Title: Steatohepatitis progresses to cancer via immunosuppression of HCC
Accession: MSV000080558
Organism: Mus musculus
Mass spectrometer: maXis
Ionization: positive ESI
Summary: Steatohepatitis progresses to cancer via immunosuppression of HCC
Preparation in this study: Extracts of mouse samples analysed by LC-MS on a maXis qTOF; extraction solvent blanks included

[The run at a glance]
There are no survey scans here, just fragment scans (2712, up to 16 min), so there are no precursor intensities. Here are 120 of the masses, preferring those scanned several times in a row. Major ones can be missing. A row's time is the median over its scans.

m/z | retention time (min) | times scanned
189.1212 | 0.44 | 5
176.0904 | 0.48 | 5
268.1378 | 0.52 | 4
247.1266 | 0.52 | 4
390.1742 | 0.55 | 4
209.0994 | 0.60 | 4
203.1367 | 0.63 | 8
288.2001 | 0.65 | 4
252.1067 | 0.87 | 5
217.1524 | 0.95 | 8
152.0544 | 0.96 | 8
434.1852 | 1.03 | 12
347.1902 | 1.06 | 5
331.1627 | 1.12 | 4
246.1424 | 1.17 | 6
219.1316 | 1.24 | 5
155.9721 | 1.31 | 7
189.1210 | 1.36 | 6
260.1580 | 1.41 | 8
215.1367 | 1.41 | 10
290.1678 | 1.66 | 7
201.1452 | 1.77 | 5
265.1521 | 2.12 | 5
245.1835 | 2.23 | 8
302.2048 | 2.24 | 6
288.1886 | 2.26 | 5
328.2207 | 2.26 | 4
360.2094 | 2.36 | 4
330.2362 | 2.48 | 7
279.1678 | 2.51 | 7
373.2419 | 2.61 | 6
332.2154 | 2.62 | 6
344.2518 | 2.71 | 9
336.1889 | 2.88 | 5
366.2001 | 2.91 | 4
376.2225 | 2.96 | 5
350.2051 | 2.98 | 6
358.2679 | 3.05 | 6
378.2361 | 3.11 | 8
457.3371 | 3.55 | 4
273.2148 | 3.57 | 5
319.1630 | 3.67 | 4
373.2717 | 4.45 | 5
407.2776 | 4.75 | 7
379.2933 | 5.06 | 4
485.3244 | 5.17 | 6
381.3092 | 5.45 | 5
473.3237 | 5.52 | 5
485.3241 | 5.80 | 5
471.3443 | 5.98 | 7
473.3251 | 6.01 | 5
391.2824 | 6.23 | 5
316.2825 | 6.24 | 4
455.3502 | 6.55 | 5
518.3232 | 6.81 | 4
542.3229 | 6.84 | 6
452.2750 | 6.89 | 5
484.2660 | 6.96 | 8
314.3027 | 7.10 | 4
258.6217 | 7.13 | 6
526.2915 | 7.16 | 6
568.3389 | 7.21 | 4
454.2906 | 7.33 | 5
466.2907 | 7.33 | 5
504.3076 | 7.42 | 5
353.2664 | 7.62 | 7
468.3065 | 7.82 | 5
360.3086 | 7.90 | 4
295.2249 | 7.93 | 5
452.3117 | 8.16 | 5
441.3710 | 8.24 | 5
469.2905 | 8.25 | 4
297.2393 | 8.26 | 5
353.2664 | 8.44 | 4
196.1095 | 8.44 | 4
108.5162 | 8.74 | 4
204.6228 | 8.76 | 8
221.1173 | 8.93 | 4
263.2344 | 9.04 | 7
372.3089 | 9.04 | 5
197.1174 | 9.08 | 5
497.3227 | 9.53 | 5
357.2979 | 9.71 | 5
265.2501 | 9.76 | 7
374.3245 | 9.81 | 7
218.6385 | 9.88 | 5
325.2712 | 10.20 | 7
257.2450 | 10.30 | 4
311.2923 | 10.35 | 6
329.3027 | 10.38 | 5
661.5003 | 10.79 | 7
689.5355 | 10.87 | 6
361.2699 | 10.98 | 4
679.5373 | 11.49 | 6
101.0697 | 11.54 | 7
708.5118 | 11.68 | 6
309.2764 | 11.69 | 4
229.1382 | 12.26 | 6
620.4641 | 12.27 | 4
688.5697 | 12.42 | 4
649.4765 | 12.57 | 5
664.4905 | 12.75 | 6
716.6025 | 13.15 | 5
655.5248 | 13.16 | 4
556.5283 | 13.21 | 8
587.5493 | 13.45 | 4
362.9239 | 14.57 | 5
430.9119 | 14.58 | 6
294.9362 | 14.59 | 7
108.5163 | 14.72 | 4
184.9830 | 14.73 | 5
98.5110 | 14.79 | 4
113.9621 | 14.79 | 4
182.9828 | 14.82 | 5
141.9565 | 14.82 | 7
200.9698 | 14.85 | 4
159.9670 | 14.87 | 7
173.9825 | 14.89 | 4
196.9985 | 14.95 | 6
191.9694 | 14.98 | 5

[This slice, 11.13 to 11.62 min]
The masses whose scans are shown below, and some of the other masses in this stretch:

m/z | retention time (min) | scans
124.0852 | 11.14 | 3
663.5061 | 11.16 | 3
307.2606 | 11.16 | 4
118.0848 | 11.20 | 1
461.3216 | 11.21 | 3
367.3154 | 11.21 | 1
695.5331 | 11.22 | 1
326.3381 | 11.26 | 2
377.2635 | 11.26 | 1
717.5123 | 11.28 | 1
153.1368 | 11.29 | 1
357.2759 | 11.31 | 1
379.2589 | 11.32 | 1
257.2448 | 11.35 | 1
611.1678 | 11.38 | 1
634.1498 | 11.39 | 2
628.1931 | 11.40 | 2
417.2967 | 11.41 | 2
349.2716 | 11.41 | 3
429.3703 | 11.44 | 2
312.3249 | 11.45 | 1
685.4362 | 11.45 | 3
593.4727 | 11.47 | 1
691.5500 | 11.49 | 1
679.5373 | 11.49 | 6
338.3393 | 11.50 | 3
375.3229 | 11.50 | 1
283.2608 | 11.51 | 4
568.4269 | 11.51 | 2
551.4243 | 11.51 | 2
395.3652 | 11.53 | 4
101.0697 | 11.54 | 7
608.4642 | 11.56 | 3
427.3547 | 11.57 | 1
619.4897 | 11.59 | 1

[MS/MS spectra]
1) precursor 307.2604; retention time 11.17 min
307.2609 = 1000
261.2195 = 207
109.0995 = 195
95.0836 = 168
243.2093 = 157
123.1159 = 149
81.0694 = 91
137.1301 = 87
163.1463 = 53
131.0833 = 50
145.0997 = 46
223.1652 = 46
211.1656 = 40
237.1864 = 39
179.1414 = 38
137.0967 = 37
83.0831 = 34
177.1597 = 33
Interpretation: C20H34O2, [M+H]+: FA 18:3 ethyl ester or an isomer (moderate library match). Double-bond position and branching are not determined. Belongs to fatty acid ester.
Peaks: 307.2609 C20H35O2+ (precursor) | 261.2195 C18H29O+ (C2H6O lost) | 243.2093 C18H27+ | 223.1652 C14H23O2+ (C6H12 lost) | 211.1656 C13H23O2+ (C7H12 lost) | 179.1414 C12H19O+ (C8H16O lost) | 163.1463 C12H19+ (C8H16O2 lost) | 145.0997 C11H13+ | 137.1301 C10H17+ (C10H18O2 lost) | 131.0833 C10H11+ | 123.1159 C9H15+ (C11H20O2 lost) | 109.0995 C8H13+ (C12H22O2 lost) | 95.0836 C7H11+ | 81.0694 C6H9+

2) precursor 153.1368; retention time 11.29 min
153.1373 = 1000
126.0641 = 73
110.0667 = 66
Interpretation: Ion formula probably C9H17N2+. This scan alone may not settle the call.

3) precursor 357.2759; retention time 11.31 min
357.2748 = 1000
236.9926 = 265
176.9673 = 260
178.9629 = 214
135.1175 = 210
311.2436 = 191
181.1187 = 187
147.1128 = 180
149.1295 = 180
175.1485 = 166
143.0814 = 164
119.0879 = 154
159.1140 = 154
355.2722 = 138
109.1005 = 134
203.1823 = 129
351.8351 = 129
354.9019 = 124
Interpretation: Ion formula probably C24H37O2+.

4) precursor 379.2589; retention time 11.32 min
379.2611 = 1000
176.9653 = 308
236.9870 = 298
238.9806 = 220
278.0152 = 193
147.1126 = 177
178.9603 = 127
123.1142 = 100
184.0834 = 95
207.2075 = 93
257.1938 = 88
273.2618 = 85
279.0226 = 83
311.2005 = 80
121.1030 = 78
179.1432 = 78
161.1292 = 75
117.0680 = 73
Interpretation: Composition C24H36NaO2+; not identified further. This ion alone may not settle the call.

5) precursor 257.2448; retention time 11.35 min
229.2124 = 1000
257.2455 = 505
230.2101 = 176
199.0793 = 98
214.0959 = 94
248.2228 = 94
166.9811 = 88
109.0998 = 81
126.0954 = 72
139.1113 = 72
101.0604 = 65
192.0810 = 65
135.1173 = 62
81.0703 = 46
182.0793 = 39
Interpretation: [M+H]+ of C16H32O2; probably Ethyl myristate, CCCCCCCCCCCCCC(=O)OCC or a near isomer. Estimated probability 0.88. Likely class: Fatty Acyls.
Peaks: 257.2455 C16H33O2+ (precursor) | 229.2124 C14H29O2+ (C2H4 lost) | 139.1113 C9H15O+ | 109.0998 C8H13+ | 81.0703 C6H9+
Structure candidates for C16H32O2 [M+H]+, most likely first: Ethyl myristate, CCCCCCCCCCCCCC(=O)OCC (0.47) | not listed (0.53)

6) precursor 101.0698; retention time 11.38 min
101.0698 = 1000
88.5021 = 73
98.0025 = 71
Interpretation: Ion formula probably C4H9N2O+. This scan alone may not settle the call.

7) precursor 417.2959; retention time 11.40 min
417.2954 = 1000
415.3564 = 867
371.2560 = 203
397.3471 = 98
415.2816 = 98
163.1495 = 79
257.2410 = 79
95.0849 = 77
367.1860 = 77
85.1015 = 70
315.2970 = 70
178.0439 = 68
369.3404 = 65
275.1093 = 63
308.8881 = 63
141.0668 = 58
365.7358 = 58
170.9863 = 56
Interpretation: Fragments with one fitting formula: 95.0849 C7H11+, 85.1015 C6H13+.

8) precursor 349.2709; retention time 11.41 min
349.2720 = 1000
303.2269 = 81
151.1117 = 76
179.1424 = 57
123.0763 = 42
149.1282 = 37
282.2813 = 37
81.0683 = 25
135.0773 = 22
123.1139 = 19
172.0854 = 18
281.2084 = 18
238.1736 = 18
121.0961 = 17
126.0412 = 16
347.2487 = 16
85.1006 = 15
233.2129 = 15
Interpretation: Ion formula probably C22H37O3+.

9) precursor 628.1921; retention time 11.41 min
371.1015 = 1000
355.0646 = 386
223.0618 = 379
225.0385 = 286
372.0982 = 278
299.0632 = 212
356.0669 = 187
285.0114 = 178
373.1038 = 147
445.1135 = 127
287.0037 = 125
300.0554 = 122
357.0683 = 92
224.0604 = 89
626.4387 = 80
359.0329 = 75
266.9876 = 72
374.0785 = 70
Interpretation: Reads as siloxane background ion. Estimated probability 0.95.

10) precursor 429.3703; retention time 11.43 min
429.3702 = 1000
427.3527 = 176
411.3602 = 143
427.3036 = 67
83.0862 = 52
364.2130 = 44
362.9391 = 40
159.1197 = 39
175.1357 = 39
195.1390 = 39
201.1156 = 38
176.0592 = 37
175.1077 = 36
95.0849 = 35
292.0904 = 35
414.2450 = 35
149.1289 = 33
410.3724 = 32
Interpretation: Ion formula probably C29H49O2+.

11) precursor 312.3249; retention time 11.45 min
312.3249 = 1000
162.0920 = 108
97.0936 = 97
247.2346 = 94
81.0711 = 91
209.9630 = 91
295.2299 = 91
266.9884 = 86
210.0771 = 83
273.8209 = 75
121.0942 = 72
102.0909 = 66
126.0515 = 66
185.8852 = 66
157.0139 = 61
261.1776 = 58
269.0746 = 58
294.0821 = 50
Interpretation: Ion formula probably C20H42NO+. This scan alone may not settle the call.

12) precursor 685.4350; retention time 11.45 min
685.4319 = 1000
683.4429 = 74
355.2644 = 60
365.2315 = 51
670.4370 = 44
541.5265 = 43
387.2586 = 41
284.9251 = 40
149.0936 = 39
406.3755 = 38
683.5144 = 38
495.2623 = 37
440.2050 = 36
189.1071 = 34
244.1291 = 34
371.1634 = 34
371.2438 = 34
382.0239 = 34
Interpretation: Composition C42H63NaO4P+; not identified further. This ion alone may not settle the call.

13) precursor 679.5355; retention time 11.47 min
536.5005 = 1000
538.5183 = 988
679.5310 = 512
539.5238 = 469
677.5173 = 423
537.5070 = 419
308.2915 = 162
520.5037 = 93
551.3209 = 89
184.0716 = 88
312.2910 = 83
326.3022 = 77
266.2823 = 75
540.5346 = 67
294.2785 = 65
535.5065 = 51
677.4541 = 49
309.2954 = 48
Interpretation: Composition C36H76N2O7P+; not identified further. Estimated probability 0.97. Likely class: Organic phosphoric acids and derivatives.
Peaks: 679.5310 C36H76N2O7P+ (precursor) | 536.5005 C34H66NO3+ | 520.5037 C34H66NO2+ | 326.3022 C20H40NO2+ | 308.2915 C20H38NO+ | 294.2785 C19H36NO+ | 266.2823 C18H36N+ | 184.0716 C5H15NO4P+

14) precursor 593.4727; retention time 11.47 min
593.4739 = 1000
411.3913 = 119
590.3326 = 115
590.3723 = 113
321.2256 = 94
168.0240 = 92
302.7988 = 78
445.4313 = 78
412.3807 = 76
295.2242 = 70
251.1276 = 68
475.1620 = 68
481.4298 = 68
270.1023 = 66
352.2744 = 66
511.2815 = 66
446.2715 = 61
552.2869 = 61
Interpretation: Ion formula probably C36H65O6+. This scan alone may not settle the call.

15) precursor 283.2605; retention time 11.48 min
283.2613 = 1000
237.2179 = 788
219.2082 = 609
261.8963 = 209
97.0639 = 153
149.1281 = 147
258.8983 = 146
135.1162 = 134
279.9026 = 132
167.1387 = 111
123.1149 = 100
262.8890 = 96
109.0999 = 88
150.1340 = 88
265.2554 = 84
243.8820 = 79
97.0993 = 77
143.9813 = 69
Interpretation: Ion formula probably C18H35O2+. May be an in-source fragment. Estimated probability 0.81.
Peaks: 283.2613 C18H35O2+ (precursor) | 237.2179 C16H29O+ (C2H6O lost) | 219.2082 C16H27+ | 135.1162 C10H15+ | 123.1149 C9H15+ (C9H20O2 lost) | 109.0999 C8H13+ (C10H22O2 lost) | 97.0993 C7H13+ (C11H22O2 lost) | 97.0639 C6H9O+ (C12H26O lost)

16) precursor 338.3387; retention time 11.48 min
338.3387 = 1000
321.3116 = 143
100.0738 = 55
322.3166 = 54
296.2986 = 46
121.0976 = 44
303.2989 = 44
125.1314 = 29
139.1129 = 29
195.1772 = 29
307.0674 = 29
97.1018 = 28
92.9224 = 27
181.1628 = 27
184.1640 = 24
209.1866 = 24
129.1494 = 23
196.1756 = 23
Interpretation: Tentatively the lipid FA 22:1 amide (C22H43NO, [M+H]+).

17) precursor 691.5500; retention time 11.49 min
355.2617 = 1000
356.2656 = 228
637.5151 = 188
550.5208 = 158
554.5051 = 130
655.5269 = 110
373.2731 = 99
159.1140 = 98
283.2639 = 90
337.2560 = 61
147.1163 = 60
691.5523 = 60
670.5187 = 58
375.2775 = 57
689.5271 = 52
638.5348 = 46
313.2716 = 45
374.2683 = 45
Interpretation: Ion C42H75O7+, likely [M+H]+ of C42H74O7; structure open. Estimated probability 0.83.
Peaks: 691.5523 C42H75O7+ (precursor) | 655.5269 C42H71O5+ (2 H2O lost) | 637.5151 C42H69O4+ (3 H2O lost) | 373.2731 C24H37O3+ | 355.2617 C24H35O2+ | 337.2560 C17H37O6+ | 313.2716 C19H37O3+ | 159.1140 C12H15+ | 147.1163 C11H15+
Structure candidates for C42H74O7 [M+H]+, most likely first: CCCCCCC(O)CCCCCCCCCCC(=O)OC1CCC2(C)C(C1)CC(O)C1C2CC(O)C2(C)C(C(C)CCC(=O)O)CCC12 (in silico) (0.13) | CC(CCC(=O)OCCCCCCCCCCCCCCCCCC(=O)O)C1CCC2C3C(O)CC4CC(O)CCC4(C)C3CC(O)C12C (in silico) (0.06) | not listed (0.81)

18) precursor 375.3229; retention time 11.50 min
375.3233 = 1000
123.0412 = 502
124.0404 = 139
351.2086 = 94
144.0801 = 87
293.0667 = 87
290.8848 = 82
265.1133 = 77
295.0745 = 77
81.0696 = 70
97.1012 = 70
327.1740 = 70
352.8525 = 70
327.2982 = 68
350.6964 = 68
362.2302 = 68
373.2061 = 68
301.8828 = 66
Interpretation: Ion formula probably C25H43O2+. This scan alone may not settle the call.

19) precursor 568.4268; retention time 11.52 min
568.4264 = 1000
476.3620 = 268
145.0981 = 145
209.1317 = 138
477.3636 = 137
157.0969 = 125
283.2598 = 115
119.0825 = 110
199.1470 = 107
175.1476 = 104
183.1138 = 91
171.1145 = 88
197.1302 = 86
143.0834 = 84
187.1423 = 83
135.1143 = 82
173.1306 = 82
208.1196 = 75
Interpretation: Precursor loses C3H9NO2 to 477.3636.

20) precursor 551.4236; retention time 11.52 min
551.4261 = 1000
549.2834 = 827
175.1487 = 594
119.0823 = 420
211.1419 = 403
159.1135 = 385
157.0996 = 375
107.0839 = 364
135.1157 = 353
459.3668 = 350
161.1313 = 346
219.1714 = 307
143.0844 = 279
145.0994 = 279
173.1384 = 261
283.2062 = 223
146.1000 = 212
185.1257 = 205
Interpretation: Fragments with one fitting formula: 161.1313 C12H17+, 143.0844 C11H11+, 135.1157 C10H15+.

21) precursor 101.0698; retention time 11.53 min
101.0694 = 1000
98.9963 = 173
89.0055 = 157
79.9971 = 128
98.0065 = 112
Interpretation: Ion formula probably C4H9N2O+. This scan alone may not settle the call.

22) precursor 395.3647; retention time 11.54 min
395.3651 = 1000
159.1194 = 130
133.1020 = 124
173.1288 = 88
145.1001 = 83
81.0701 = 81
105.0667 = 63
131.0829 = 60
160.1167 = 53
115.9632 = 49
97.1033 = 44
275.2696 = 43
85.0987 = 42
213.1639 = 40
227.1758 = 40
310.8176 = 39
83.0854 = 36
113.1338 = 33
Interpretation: Ion formula probably C29H47+. This scan alone may not settle the call.

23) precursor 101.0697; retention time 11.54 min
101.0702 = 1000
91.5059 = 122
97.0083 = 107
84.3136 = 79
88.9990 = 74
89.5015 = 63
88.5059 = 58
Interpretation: Ion formula probably C4H9N2O+. This scan alone may not settle the call.

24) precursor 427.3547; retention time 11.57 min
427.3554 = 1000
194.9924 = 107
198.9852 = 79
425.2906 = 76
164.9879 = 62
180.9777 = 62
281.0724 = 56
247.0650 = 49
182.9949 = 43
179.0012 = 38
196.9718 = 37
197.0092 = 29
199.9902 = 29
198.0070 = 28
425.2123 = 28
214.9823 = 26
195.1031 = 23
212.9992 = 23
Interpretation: Ion formula probably C29H47O2+. This scan alone may not settle the call.

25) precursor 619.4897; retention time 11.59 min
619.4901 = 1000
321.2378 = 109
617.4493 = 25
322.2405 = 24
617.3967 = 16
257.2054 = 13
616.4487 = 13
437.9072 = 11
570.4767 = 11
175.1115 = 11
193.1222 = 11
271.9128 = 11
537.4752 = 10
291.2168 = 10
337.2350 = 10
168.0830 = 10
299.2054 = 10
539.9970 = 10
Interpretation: Ion formula probably C38H67O6+. This scan alone may not settle the call.

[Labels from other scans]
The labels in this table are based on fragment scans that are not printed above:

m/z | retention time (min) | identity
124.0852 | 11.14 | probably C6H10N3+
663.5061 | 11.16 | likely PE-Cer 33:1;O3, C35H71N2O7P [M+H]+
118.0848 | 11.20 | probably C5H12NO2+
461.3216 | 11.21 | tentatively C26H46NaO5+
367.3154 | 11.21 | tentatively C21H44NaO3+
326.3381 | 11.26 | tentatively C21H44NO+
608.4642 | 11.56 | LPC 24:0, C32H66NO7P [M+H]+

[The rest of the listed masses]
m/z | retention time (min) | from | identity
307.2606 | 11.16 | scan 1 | tentatively FA 18:3 ethyl ester or an isomer, C20H34O2 [M+H]+
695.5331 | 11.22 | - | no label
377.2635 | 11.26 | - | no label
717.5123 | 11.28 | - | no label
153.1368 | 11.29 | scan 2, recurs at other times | tentatively C9H17N2+ (perhaps background, or a peak's tail)
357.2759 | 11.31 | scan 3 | tentatively C24H37O2+
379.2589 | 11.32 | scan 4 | probably C24H36NaO2+
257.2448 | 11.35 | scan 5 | likely Ethyl myristate or an isomer, C16H32O2 [M+H]+
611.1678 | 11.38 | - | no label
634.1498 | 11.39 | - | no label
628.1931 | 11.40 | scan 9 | probably a siloxane background ion
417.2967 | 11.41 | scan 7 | no label
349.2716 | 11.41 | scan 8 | tentatively C22H37O3+
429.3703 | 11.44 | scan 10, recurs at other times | tentatively C29H49O2+ (perhaps background, or a peak's tail)
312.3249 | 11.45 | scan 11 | tentatively C20H42NO+
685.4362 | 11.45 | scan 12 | probably C42H63NaO4P+
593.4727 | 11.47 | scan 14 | tentatively C36H65O6+
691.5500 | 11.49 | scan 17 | probably C42H74O7 [M+H]+
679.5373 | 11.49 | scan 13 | C36H76N2O7P+
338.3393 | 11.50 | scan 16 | tentatively FA 22:1 amide, C22H43NO [M+H]+, usually a lab contaminant
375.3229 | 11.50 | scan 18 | tentatively C25H43O2+
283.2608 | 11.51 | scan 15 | tentatively C18H35O2+
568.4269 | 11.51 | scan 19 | no label
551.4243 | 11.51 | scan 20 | no label
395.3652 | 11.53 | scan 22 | tentatively C29H47+
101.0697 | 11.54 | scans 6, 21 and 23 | tentatively C4H9N2O+
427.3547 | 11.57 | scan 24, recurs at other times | tentatively C29H47O2+ (perhaps background, or a peak's tail)
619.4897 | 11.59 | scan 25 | tentatively C38H67O6+